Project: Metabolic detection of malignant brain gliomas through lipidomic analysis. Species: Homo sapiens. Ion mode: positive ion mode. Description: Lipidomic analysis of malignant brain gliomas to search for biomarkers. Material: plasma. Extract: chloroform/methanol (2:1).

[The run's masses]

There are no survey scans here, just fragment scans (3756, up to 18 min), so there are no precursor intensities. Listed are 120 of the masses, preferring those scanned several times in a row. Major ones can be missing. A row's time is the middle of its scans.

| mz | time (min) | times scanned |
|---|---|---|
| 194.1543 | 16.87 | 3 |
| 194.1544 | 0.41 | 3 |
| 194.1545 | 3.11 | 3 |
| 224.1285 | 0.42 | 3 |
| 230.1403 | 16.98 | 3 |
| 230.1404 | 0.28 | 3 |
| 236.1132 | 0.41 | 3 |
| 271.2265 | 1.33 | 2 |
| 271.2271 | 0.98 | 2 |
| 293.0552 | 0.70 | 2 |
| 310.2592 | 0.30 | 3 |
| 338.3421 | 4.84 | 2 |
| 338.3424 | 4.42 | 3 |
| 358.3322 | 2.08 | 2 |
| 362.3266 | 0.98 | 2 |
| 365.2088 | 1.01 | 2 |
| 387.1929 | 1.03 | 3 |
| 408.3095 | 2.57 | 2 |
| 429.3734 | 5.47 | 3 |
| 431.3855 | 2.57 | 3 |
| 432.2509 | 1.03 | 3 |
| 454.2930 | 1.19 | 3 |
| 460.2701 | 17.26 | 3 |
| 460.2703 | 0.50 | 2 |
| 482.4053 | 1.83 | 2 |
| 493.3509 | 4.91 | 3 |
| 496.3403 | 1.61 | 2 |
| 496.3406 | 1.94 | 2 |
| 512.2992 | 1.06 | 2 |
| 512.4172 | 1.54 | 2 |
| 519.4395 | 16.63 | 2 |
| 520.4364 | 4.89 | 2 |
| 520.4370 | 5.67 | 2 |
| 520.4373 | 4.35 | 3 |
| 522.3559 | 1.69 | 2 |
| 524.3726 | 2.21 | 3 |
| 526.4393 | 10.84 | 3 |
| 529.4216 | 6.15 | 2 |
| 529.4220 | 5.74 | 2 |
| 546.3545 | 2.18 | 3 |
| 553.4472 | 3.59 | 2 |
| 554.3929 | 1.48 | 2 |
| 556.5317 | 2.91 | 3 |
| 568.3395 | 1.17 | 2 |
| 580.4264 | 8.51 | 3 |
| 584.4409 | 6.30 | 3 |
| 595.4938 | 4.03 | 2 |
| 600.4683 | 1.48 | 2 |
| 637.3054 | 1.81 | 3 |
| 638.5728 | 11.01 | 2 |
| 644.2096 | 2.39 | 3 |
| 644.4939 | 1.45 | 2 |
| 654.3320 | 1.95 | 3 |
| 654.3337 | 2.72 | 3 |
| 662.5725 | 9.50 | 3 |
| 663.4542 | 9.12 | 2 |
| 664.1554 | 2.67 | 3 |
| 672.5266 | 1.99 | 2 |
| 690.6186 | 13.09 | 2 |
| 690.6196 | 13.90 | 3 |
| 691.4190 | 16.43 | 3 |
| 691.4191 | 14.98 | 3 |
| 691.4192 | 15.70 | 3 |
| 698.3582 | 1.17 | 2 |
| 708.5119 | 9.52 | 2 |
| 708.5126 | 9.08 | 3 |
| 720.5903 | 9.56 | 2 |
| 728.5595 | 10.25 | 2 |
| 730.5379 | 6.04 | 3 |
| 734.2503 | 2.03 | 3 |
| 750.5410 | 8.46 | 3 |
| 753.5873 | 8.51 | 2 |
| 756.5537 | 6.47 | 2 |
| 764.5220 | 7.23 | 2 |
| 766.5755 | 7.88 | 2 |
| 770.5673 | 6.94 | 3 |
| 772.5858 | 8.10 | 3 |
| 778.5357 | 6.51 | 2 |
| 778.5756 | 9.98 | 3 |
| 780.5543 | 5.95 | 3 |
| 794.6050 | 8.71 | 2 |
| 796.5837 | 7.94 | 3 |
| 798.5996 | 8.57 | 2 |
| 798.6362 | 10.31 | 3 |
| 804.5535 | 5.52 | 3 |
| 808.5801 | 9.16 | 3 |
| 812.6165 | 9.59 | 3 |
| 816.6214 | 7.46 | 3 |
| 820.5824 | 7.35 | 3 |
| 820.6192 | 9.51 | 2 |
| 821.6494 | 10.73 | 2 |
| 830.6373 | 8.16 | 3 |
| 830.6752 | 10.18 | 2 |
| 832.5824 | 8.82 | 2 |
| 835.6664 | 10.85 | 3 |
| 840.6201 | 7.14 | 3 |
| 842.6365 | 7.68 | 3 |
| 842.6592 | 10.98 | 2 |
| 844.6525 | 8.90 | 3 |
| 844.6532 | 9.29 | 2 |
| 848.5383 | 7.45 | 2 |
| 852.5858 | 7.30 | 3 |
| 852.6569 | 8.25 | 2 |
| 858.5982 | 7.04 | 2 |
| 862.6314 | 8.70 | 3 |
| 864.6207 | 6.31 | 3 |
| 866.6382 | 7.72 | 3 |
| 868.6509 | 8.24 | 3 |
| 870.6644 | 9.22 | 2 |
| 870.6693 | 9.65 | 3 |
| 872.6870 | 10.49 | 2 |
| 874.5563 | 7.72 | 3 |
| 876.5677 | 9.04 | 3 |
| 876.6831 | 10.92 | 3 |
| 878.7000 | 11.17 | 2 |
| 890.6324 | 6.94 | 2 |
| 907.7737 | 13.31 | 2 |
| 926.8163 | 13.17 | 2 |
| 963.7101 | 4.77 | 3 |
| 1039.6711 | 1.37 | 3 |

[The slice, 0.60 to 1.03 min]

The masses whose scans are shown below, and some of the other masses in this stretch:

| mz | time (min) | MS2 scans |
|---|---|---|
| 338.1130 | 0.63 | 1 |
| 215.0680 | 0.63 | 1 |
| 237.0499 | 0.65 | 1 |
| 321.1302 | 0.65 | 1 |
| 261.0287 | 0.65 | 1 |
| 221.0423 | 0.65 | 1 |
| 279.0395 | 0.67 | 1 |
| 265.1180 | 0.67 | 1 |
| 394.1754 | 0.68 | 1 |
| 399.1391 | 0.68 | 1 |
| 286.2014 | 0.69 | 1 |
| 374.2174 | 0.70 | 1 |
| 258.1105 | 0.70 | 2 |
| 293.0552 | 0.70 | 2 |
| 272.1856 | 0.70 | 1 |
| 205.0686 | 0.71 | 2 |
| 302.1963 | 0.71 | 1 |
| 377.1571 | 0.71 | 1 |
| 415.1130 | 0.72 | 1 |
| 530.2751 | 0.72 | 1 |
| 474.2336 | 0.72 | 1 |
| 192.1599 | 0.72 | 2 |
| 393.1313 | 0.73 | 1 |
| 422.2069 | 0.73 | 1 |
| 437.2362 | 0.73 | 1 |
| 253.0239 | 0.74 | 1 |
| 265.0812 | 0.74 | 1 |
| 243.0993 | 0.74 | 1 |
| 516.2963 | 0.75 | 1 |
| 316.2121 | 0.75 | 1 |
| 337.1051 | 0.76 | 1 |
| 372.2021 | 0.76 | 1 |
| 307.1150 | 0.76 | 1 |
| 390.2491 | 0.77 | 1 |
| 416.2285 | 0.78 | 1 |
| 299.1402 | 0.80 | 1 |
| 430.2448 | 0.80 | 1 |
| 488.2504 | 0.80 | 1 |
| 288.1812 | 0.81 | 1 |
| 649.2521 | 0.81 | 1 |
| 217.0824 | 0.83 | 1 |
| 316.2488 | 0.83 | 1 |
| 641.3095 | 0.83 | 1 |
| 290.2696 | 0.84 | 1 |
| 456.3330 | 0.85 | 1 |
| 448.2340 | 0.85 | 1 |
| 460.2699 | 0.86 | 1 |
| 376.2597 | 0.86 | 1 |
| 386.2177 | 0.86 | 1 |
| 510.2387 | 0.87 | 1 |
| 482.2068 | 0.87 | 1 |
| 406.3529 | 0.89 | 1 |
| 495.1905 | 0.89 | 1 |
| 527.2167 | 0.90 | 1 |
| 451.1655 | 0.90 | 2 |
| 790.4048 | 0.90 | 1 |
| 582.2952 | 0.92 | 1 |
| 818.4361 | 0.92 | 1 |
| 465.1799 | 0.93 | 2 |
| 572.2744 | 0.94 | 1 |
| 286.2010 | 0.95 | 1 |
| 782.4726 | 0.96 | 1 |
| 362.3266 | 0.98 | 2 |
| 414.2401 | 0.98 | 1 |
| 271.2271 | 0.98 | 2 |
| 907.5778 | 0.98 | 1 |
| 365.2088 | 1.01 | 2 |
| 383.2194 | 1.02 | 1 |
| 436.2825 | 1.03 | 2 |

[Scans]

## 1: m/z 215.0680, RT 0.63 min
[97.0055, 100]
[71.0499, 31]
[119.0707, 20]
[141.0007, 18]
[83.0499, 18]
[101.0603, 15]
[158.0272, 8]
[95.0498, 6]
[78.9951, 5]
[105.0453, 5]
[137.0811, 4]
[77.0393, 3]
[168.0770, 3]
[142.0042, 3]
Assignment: C6H16O6P+; most likely C6H15O6P as [M+H]+. No structure assigned. (p = 0.98). Class: Organic phosphonic acids and derivatives.
Peak formulas, by exact mass: 119.0707: C5H11O3+ (loss of CH5O3P); 101.0603: C5H9O2+; 97.0055: CH6O3P+ (loss of C5H10O3); 95.0498: C6H7O+; 83.0499: C5H7O+; 71.0499: C4H7O+
Ranked candidates for C6H15O6P [M+H]+: CP(=O)(O)OCC(CO)(CO)CO (in silico) 19%; CC(O)(CO)C(O)COP(C)(=O)O 3%; other 78%

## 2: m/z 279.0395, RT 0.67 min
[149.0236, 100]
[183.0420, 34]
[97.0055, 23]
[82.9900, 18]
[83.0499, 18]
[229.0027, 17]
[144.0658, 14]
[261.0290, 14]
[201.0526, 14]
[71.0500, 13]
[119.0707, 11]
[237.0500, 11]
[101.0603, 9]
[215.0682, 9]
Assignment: Tentative composition C8H17KO6P+. Another ion of the same compound would help confirm this. (p = 0.81).
Peak formulas, by exact mass: 261.0290: C8H15KO5P+ (loss of H2O); 229.0027: C7H11KO4P+; 119.0707: C5H11O3+ (loss of C3H6KO3P); 101.0603: C5H9O2+ (loss of C3H8KO4P); 83.0499: C5H7O+; 71.0500: C4H7O+

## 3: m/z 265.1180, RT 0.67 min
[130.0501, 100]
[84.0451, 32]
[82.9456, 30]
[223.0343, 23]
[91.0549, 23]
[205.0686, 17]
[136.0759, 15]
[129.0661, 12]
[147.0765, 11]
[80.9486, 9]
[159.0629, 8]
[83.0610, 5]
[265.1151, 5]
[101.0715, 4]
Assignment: The ion is C13H17N2O4+. (p = 1.00). Class: Carboxylic acids and derivatives. May be an in-source fragment.
Peak formulas, by exact mass: 147.0765: C5H11N2O3+ (loss of C8H6O); 136.0759: C8H10NO+ (loss of C5H7NO3); 130.0501: C5H8NO3+ (loss of C8H9NO); 129.0661: C5H9N2O2+ (loss of C8H8O2); 101.0715: C4H9N2O+ (loss of C9H8O3); 91.0549: C7H7+ (loss of C6H10N2O4); 84.0451: C4H6NO+ (loss of C9H11NO3); 83.0610: C4H7N2+ (loss of C9H10O4)

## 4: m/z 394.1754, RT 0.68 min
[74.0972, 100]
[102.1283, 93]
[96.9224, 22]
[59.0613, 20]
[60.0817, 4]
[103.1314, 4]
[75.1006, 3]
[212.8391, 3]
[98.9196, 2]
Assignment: Fragments with one fitting formula: 102.1283 C6H16N+, 74.0972 C4H12N+, 59.0613 C2H7N2+. Formula candidates: C22H24N3O4+ 0.19.

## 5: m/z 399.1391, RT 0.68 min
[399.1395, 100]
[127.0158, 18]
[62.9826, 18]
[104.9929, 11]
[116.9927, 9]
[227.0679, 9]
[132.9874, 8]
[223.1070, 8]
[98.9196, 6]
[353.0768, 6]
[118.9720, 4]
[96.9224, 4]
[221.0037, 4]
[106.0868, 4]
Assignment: Neutral losses: C6H8O6 to 223.1070. Fragments with one fitting formula: 106.0868 C4H12NO2+.

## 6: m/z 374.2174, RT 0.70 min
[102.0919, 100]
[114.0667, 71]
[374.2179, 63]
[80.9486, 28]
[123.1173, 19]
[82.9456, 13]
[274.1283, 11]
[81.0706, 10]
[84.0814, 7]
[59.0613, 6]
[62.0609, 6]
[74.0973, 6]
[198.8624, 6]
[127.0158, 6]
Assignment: C18H32NO7+; most likely C18H31NO7 as [M+H]+. No structure assigned. (p = 0.73).
Peak formulas, by exact mass: 374.2179: C18H32NO7+ (precursor); 274.1283: C12H20NO6+ (loss of C6H12O); 123.1173: C9H15+; 102.0919: C5H12NO+; 84.0814: C5H10N+; 81.0706: C6H9+; 74.0973: C4H12N+; 62.0609: C2H8NO+

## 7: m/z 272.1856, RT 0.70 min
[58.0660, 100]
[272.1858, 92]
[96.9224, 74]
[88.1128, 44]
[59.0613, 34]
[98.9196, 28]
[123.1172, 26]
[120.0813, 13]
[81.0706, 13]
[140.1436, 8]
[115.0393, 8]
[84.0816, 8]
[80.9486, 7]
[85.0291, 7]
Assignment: C14H26NO4+; most likely C14H25NO4 as [M+H]+. No structure assigned. (p = 0.95).
Peak formulas, by exact mass: 272.1858: C14H26NO4+ (precursor); 140.1436: C9H18N+ (loss of C5H8O4); 123.1172: C9H15+ (loss of C5H11NO4); 120.0813: C8H10N+; 115.0393: C5H7O3+ (loss of C9H19NO); 88.1128: C5H14N+ (loss of C9H12O4); 85.0291: C4H5O2+ (loss of C10H21NO2); 84.0816: C5H10N+ (loss of C9H16O4); 81.0706: C6H9+ (loss of C8H17NO4); 58.0660: C3H8N+
Ranked candidates for C14H25NO4 [M+H]+: CC1(C)CC(OC(=O)CCCC(=O)O)CC(C)(C)N1 28%; COC(=O)CCC(=O)OC1CC(C)(C)NC(C)(C)C1 21%; other 51%

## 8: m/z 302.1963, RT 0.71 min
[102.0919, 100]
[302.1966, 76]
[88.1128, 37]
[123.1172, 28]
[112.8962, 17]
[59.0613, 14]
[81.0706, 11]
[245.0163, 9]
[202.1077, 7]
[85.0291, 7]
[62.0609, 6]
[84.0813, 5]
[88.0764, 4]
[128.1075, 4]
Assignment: [M+H]+ of C15H27NO5; best candidate, uncertain: CC1(C)CC(OC(=O)CCC(=O)O)CC(C)(C)N1CCO. (p = 0.67).
Peak formulas, by exact mass: 302.1966: C15H28NO5+ (precursor); 202.1077: C9H16NO4+ (loss of C6H12O); 123.1172: C9H15+ (loss of C6H13NO5); 102.0919: C5H12NO+; 88.1128: C5H14N+; 88.0764: C4H10NO+; 85.0291: C4H5O2+; 84.0813: C5H10N+; 81.0706: C6H9+; 62.0609: C2H8NO+
Ranked candidates for C15H27NO5 [M+H]+: CC1(C)CC(OC(=O)CCC(=O)O)CC(C)(C)N1CCO 67%; other 33%

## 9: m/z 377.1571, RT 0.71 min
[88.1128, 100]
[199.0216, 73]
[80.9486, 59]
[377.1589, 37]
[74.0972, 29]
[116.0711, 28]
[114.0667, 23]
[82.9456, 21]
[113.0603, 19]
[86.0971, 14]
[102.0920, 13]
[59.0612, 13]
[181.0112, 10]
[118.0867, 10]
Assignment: Fragments with one fitting formula: 118.0867 C5H12NO2+, 116.0711 C5H10NO2+, 88.1128 C5H14N+, 86.0971 C5H12N+, 74.0972 C4H12N+, 59.0612 C2H7N2+.

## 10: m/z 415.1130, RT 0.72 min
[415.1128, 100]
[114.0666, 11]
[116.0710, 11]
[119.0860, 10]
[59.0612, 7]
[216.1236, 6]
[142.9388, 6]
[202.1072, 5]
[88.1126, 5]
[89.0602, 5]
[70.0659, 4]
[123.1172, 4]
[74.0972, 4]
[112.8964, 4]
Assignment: Fragments with one fitting formula: 123.1172 C9H15+, 119.0860 C9H11+, 116.0710 C5H10NO2+, 114.0666 C4H8N3O+, 89.0602 C4H9O2+, 88.1126 C5H14N+, 74.0972 C4H12N+, 70.0659 C4H8N+, 59.0612 C2H7N2+. Often a marker: 89.0602 (polyethylene glycol unit), 70.0659 (proline immonium); isomers are possible.

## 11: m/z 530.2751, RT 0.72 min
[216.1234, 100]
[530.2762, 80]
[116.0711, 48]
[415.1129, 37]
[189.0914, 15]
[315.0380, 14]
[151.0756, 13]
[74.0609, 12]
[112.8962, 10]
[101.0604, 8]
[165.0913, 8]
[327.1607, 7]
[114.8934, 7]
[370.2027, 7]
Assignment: C29H40NO8+; most likely C29H40NO8 as [M]+. No structure assigned. (p = 0.93). Class: Isoquinolines and derivatives.
Peak formulas, by exact mass: 530.2762: C29H40NO8+ (precursor); 370.2027: C22H28NO4+ (loss of C7H12O4); 327.1607: C20H23O4+; 315.0380: C15H9NO7+•; 216.1234: C10H18NO4+; 189.0914: C12H13O2+; 165.0913: C10H13O2+; 151.0756: C9H11O2+; 116.0711: C5H10NO2+; 101.0604: C5H9O2+; 74.0609: C3H8NO+

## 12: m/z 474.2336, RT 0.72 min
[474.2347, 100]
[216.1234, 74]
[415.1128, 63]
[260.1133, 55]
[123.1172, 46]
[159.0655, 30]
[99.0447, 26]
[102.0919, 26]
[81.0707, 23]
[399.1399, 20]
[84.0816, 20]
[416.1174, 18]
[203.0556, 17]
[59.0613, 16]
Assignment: Fragments with one fitting formula: 123.1172 C9H15+, 99.0447 C5H7O2+, 84.0816 C5H10N+, 81.0707 C6H9+, 59.0613 C2H7N2+. Often a marker: 84.0816 (lysine or pipecolate immonium); isomers are possible.

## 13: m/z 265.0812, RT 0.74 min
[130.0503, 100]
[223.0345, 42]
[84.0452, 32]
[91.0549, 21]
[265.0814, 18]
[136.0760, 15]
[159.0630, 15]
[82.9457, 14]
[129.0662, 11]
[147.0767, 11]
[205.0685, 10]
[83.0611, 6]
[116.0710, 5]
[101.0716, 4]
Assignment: Neutral losses: C3H6 to 223.0345. Fragments with one fitting formula: 147.0767 C5H11N2O3+, 130.0503 C5H8NO3+, 129.0662 C5H9N2O2+, 116.0710 C5H10NO2+, 91.0549 C7H7+, 84.0452 C4H6NO+, 83.0611 C4H7N2+. Often a marker: 91.0549 (benzyl or tropylium), 84.0452 (glutamate or glutamine fragment); isomers are possible.

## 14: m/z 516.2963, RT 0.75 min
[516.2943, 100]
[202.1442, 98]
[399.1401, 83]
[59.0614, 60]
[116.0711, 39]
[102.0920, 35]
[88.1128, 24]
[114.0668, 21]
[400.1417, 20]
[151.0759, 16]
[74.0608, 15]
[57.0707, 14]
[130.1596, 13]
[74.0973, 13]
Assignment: Fragments with one fitting formula: 130.1596 C8H20N+, 116.0711 C5H10NO2+, 88.1128 C5H14N+, 74.0973 C4H12N+, 74.0608 C3H8NO+, 59.0614 C2H7N2+, 57.0707 C4H9+.

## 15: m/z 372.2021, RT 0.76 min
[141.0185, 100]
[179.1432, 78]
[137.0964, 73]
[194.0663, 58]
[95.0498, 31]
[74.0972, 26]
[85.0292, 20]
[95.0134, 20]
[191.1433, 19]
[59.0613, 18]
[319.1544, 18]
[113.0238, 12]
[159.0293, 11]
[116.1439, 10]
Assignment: The ion is C18H30NO7+. (p = 0.99).
Peak formulas, by exact mass: 319.1544: C18H23O5+ (loss of 2 H2O + NH3); 194.0663: C6H12NO6+ (loss of C12H18O); 191.1433: C13H19O+ (loss of C5H11NO6); 179.1432: C12H19O+ (loss of C6H11NO6); 159.0293: C6H7O5+; 141.0185: C6H5O4+; 137.0964: C9H13O+; 113.0238: C5H5O3+; 95.0498: C6H7O+; 95.0134: C5H3O2+; 85.0292: C4H5O2+

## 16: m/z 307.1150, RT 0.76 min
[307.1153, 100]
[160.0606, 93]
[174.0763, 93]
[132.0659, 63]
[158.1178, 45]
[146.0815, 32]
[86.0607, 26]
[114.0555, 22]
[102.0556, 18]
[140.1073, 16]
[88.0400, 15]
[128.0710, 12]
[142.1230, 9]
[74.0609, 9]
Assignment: C11H19N2O8+; most likely C11H18N2O8 as [M+H]+. No structure assigned. (p = 0.91). Class: Carboxylic acids and derivatives.
Peak formulas, by exact mass: 307.1153: C11H19N2O8+ (precursor); 174.0763: C7H12NO4+ (loss of C4H7NO4); 160.0606: C6H10NO4+ (loss of C5H9NO4); 158.1178: C8H16NO2+ (loss of C3H3NO6); 146.0815: C6H12NO3+ (loss of C5H7NO5); 142.1230: C8H16NO+ (loss of C3H3NO7); 140.1073: C8H14NO+ (loss of C3H5NO7); 132.0659: C5H10NO3+ (loss of C6H9NO5); 128.0710: C6H10NO2+ (loss of C5H9NO6); 114.0555: C5H8NO2+ (loss of C6H11NO6); 102.0556: C4H8NO2+; 88.0400: C3H6NO2+; 86.0607: C4H8NO+; 74.0609: C3H8NO+
Ranked candidates for C11H18N2O8 [M+H]+: CC(C(=O)O)N(CCN(CC(=O)O)CC(=O)O)CC(=O)O 35%; CC(CN(CC(=O)O)CC(=O)O)N(CC(=O)O)CC(=O)O 9%; O=C(O)CN(CCCN(CC(=O)O)CC(=O)O)CC(=O)O 5%; other 51%

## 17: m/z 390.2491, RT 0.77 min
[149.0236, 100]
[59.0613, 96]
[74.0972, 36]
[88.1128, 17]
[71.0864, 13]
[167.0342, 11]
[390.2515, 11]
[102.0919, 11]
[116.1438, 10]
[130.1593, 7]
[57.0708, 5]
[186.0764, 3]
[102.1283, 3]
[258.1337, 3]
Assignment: Tentative composition C19H36NO7+. This spectrum alone may not be enough to confirm it. (p = 0.54).
Peak formulas, by exact mass: 390.2515: C19H36NO7+ (precursor); 167.0342: C8H7O4+; 149.0236: C8H5O3+; 130.1593: C8H20N+; 116.1438: C7H18N+; 102.0919: C5H12NO+; 88.1128: C5H14N+; 74.0972: C4H12N+; 71.0864: C5H11+; 57.0708: C4H9+

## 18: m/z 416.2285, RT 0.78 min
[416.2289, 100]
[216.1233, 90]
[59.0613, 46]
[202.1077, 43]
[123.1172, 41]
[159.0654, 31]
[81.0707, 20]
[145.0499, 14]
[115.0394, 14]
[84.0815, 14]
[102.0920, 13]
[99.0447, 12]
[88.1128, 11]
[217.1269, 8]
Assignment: C20H34NO8+; most likely C20H33NO8 as [M+H]+. No structure assigned. (p = 0.92).
Peak formulas, by exact mass: 416.2289: C20H34NO8+ (precursor); 216.1233: C10H18NO4+; 202.1077: C9H16NO4+; 159.0654: C7H11O4+; 145.0499: C6H9O4+; 123.1172: C9H15+; 115.0394: C5H7O3+; 102.0920: C5H12NO+; 99.0447: C5H7O2+; 88.1128: C5H14N+; 84.0815: C5H10N+; 81.0707: C6H9+

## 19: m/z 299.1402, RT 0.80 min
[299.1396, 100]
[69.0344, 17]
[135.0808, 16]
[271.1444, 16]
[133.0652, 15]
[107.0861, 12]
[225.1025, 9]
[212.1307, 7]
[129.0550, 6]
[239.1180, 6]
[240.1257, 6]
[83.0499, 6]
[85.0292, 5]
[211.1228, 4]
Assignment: Formula only (level 4): ion C17H19N2O3+; adduct uncertain.
Peak formulas, by exact mass: 299.1396: C17H19N2O3+ (precursor); 271.1444: C16H19N2O2+ (loss of CO); 240.1257: C15H16N2O+•; 239.1180: C15H15N2O+ (loss of C2H4O2); 225.1025: C14H13N2O+ (loss of C3H6O2); 212.1307: C14H16N2+•; 211.1228: C14H15N2+ (loss of C3H4O3); 135.0808: C9H11O+ (loss of C8H8N2O2); 133.0652: C9H9O+ (loss of C8H10N2O2); 129.0550: C6H9O3+ (loss of C11H10N2); 107.0861: C8H11+ (loss of C9H8N2O3); 85.0292: C4H5O2+; 83.0499: C5H7O+; 69.0344: C4H5O+

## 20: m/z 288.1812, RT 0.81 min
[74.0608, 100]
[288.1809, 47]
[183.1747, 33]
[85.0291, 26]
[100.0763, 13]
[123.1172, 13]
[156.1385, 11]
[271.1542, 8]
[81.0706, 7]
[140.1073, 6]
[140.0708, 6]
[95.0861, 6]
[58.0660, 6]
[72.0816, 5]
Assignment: The ion is C14H26NO5+. (p = 1.00).
Peak formulas, by exact mass: 288.1809: C14H26NO5+ (precursor); 271.1542: C14H23O5+ (loss of NH3); 183.1747: C12H23O+ (loss of C2H3NO4); 156.1385: C9H18NO+ (loss of C5H8O4); 140.1073: C8H14NO+ (loss of C6H12O4); 140.0708: C7H10NO2+ (loss of C7H16O3); 123.1172: C9H15+ (loss of C5H11NO5); 100.0763: C5H10NO+ (loss of C9H16O4); 95.0861: C7H11+ (loss of C7H15NO5); 85.0291: C4H5O2+; 81.0706: C6H9+; 74.0608: C3H8NO+; 72.0816: C4H10N+; 58.0660: C3H8N+

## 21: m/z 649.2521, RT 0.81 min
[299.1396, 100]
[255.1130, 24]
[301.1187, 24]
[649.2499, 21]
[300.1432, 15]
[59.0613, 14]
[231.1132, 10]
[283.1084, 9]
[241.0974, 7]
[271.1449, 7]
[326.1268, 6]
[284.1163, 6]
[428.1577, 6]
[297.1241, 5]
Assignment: Tentative composition C33H37N4O10+. Another ion of the same compound would help confirm this. (p = 0.70).
Peak formulas, by exact mass: 649.2499: C33H37N4O10+ (precursor); 428.1577: C19H26NO10+; 326.1268: C15H20NO7+; 301.1187: C16H17N2O4+; 299.1396: C17H19N2O3+; 297.1241: C17H17N2O3+; 283.1084: C16H15N2O3+; 271.1449: C16H19N2O2+; 255.1130: C15H15N2O2+; 241.0974: C14H13N2O2+; 231.1132: C13H15N2O2+; 59.0613: C2H7N2+

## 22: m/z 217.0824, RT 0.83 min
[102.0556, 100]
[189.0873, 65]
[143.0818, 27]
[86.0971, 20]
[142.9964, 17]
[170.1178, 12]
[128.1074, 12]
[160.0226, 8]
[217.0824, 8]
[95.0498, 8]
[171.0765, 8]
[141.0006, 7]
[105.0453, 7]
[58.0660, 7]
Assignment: C8H13N2O5+; most likely C8H12N2O5 as [M+H]+. No structure assigned. (p = 0.84). Class: Carboxylic acids and derivatives.
Peak formulas, by exact mass: 217.0824: C8H13N2O5+ (precursor); 189.0873: C7H13N2O4+ (loss of CO); 171.0765: C7H11N2O3+ (loss of CH2O2); 143.0818: C6H11N2O2+ (loss of C2H2O3); 105.0453: C6H5N2+; 102.0556: C4H8NO2+ (loss of C4H5NO3); 95.0498: C6H7O+ (loss of C2H6N2O4); 86.0971: C5H12N+ (loss of C3HNO5); 58.0660: C3H8N+ (loss of C5H5NO5)
Ranked candidates: 2-[4-(carboxymethyl)-3-oxopiperazin-1-yl]acetic acid, O=C(O)CN1CCN(CC(=O)O)C(=O)C1 as [M+H]+ 10%; Ethylenediaminetriacetic acid, O=C(O)CNCCN(CC(=O)O)CC(=O)O as [M+H-H2O]+ 3%; other 87%

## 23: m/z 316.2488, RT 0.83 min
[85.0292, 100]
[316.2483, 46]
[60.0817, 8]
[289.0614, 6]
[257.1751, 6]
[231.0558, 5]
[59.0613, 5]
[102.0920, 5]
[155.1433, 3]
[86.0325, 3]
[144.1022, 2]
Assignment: CAR 10:0, C17H33NO4, [M+H]+ (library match). Belongs to acylcarnitine.
Peak formulas, by exact mass: 316.2483: C17H34NO4+ (precursor); 257.1751: C14H25O4+ (loss of C3H9N); 155.1433: C10H19O+ (loss of C7H15NO3); 144.1022: C7H14NO2+ (loss of C10H20O2); 85.0292: C4H5O2+; 60.0817: C3H10N+

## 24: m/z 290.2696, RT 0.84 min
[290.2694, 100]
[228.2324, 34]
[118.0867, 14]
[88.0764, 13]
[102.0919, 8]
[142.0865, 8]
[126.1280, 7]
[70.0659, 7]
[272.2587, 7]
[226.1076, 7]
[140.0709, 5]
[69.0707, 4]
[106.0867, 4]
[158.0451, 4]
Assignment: The ion is C16H36NO3+. (p = 0.99).
Peak formulas, by exact mass: 290.2694: C16H36NO3+ (precursor); 272.2587: C16H34NO2+ (loss of H2O); 228.2324: C14H30NO+ (loss of C2H6O2); 126.1280: C8H16N+; 118.0867: C5H12NO2+ (loss of C11H24O); 106.0867: C4H12NO2+ (loss of C12H24O); 102.0919: C5H12NO+ (loss of C11H24O2); 88.0764: C4H10NO+; 70.0659: C4H8N+; 69.0707: C5H9+

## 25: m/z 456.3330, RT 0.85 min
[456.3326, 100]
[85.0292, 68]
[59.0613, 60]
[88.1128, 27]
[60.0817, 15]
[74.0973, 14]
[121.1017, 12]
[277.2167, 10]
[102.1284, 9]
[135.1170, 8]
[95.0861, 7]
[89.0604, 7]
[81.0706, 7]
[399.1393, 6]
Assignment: Lipid: CAR 18:2;O2 (C25H45NO6, [M+H]+).
Peak formulas, by exact mass: 456.3326: C25H46NO6+ (precursor); 277.2167: C18H29O2+ (loss of C7H17NO4); 135.1170: C10H15+; 121.1017: C9H13+; 102.1284: C6H16N+; 95.0861: C7H11+; 88.1128: C5H14N+; 85.0292: C4H5O2+; 81.0706: C6H9+; 74.0973: C4H12N+; 60.0817: C3H10N+

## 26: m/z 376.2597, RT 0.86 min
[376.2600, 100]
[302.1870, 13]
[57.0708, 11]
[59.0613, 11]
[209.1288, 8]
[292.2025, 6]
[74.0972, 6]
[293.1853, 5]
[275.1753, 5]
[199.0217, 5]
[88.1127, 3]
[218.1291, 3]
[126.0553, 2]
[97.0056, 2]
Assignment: The ion is C21H34N3O3+. (p = 0.99). Class: Benzene and substituted derivatives.
Peak formulas, by exact mass: 376.2600: C21H34N3O3+ (precursor); 302.1870: C17H24N3O2+ (loss of C4H10O); 292.2025: C16H26N3O2+ (loss of C5H8O); 275.1753: C16H23N2O2+ (loss of C5H11NO); 218.1291: C12H16N3O+ (loss of C9H18O2); 209.1288: C11H17N2O2+ (loss of C10H17NO); 126.0553: C6H8NO2+; 88.1127: C5H14N+; 74.0972: C4H12N+; 59.0613: C2H7N2+; 57.0708: C4H9+

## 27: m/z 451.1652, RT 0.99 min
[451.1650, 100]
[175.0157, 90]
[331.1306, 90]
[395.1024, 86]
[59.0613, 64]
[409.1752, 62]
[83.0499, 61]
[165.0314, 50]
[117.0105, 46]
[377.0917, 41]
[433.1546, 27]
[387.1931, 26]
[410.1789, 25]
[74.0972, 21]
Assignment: Fragments with one fitting formula: 83.0499 C5H7O+, 74.0972 C4H12N+, 59.0613 C2H7N2+. Formula candidates: C21H28N2O7P+ 0.14; C23H24ClN6O2+ 0.10.

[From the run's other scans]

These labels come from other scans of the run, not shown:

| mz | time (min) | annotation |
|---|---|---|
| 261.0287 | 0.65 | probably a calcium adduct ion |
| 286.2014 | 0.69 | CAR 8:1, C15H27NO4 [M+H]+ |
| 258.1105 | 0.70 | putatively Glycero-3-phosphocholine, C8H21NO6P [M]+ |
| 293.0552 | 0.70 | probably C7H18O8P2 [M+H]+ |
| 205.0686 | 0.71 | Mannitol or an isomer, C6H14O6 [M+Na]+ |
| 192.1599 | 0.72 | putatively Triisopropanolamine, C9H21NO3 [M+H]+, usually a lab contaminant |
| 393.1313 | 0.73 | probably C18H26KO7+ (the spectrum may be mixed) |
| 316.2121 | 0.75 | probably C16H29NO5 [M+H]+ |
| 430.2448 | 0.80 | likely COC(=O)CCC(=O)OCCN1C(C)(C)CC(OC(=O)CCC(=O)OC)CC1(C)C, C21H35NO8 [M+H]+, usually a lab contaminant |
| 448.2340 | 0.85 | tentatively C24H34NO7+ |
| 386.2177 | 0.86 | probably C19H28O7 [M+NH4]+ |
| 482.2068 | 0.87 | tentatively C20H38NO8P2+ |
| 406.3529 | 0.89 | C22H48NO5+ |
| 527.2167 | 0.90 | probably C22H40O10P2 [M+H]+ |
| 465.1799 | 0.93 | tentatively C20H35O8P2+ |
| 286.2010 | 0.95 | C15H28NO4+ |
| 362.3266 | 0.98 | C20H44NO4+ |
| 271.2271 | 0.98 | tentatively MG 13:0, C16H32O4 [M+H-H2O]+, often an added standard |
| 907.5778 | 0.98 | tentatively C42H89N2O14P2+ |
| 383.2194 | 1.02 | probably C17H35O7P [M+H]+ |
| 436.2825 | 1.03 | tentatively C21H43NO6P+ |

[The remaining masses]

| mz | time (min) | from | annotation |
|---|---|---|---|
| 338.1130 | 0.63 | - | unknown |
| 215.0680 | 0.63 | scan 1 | probably C6H15O6P [M+H]+ |
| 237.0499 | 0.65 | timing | probably [M+Na]+ of the molecule that gives 215.0680 (C6H15O6P) |
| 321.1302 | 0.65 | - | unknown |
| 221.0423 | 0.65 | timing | probably [M+K]+ of the molecule that gives 205.0686 (Mannitol or an isomer) |
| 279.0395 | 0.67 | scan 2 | tentatively C8H17KO6P+ |
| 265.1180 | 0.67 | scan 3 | C13H17N2O4+ |
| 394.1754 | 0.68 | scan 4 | unknown |
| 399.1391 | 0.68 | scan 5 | unknown |
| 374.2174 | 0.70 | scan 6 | probably C18H31NO7 [M+H]+ |
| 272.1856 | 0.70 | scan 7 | probably C14H25NO4 [M+H]+ |
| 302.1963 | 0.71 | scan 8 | tentatively CC1(C)CC(OC(=O)CCC(=O)O)CC(C)(C)N1CCO, C15H27NO5 [M+H]+, usually a lab contaminant |
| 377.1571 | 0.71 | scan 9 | unknown |
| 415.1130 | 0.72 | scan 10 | unknown |
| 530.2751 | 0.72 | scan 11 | probably C29H40NO8 [M]+ |
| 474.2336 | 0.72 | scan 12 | unknown |
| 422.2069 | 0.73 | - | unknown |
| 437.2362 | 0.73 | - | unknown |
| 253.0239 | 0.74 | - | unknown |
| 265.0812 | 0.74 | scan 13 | unknown |
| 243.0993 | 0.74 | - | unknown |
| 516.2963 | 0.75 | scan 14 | unknown |
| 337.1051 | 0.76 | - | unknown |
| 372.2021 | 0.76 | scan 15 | C18H30NO7+ |
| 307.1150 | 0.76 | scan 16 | probably C11H18N2O8 [M+H]+ |
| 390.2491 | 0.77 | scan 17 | tentatively C19H36NO7+ |
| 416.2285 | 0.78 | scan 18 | probably C20H33NO8 [M+H]+ |
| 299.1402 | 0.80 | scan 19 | C17H19N2O3+ |
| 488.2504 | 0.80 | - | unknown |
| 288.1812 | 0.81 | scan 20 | C14H26NO5+ |
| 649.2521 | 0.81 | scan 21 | tentatively C33H37N4O10+ |
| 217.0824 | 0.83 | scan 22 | probably C8H12N2O5 [M+H]+ |
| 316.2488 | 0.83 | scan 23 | putatively CAR 10:0, C17H33NO4 [M+H]+ |
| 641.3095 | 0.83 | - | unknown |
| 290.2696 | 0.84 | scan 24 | C16H36NO3+ |
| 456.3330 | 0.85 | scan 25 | CAR 18:2;O2, C25H45NO6 [M+H]+ |
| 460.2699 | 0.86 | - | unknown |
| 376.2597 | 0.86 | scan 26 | C21H34N3O3+ |
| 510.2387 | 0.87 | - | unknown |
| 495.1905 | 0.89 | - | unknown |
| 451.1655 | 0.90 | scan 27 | unknown |
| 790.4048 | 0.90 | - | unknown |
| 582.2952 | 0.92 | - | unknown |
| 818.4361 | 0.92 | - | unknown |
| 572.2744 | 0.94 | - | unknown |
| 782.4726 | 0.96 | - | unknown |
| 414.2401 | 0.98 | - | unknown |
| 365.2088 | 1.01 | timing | probably [M+H-H2O]+ of the molecule that gives 383.2194 (C17H35O7P) |

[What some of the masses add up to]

- At 0.63 min, 2 masses probably come from one molecule, C6H15O6P: 215.0680 [M+H]+ and 237.0499 [M+Na]+.
- At 0.71 min, 2 masses probably come from one molecule, Mannitol or an isomer (C6H14O6): 205.0686 [M+Na]+ and 221.0423 [M+K]+.
- At 1.02 min, 2 masses probably come from one molecule, C17H35O7P: 383.2194 [M+H]+ and 365.2088 [M+H-H2O]+.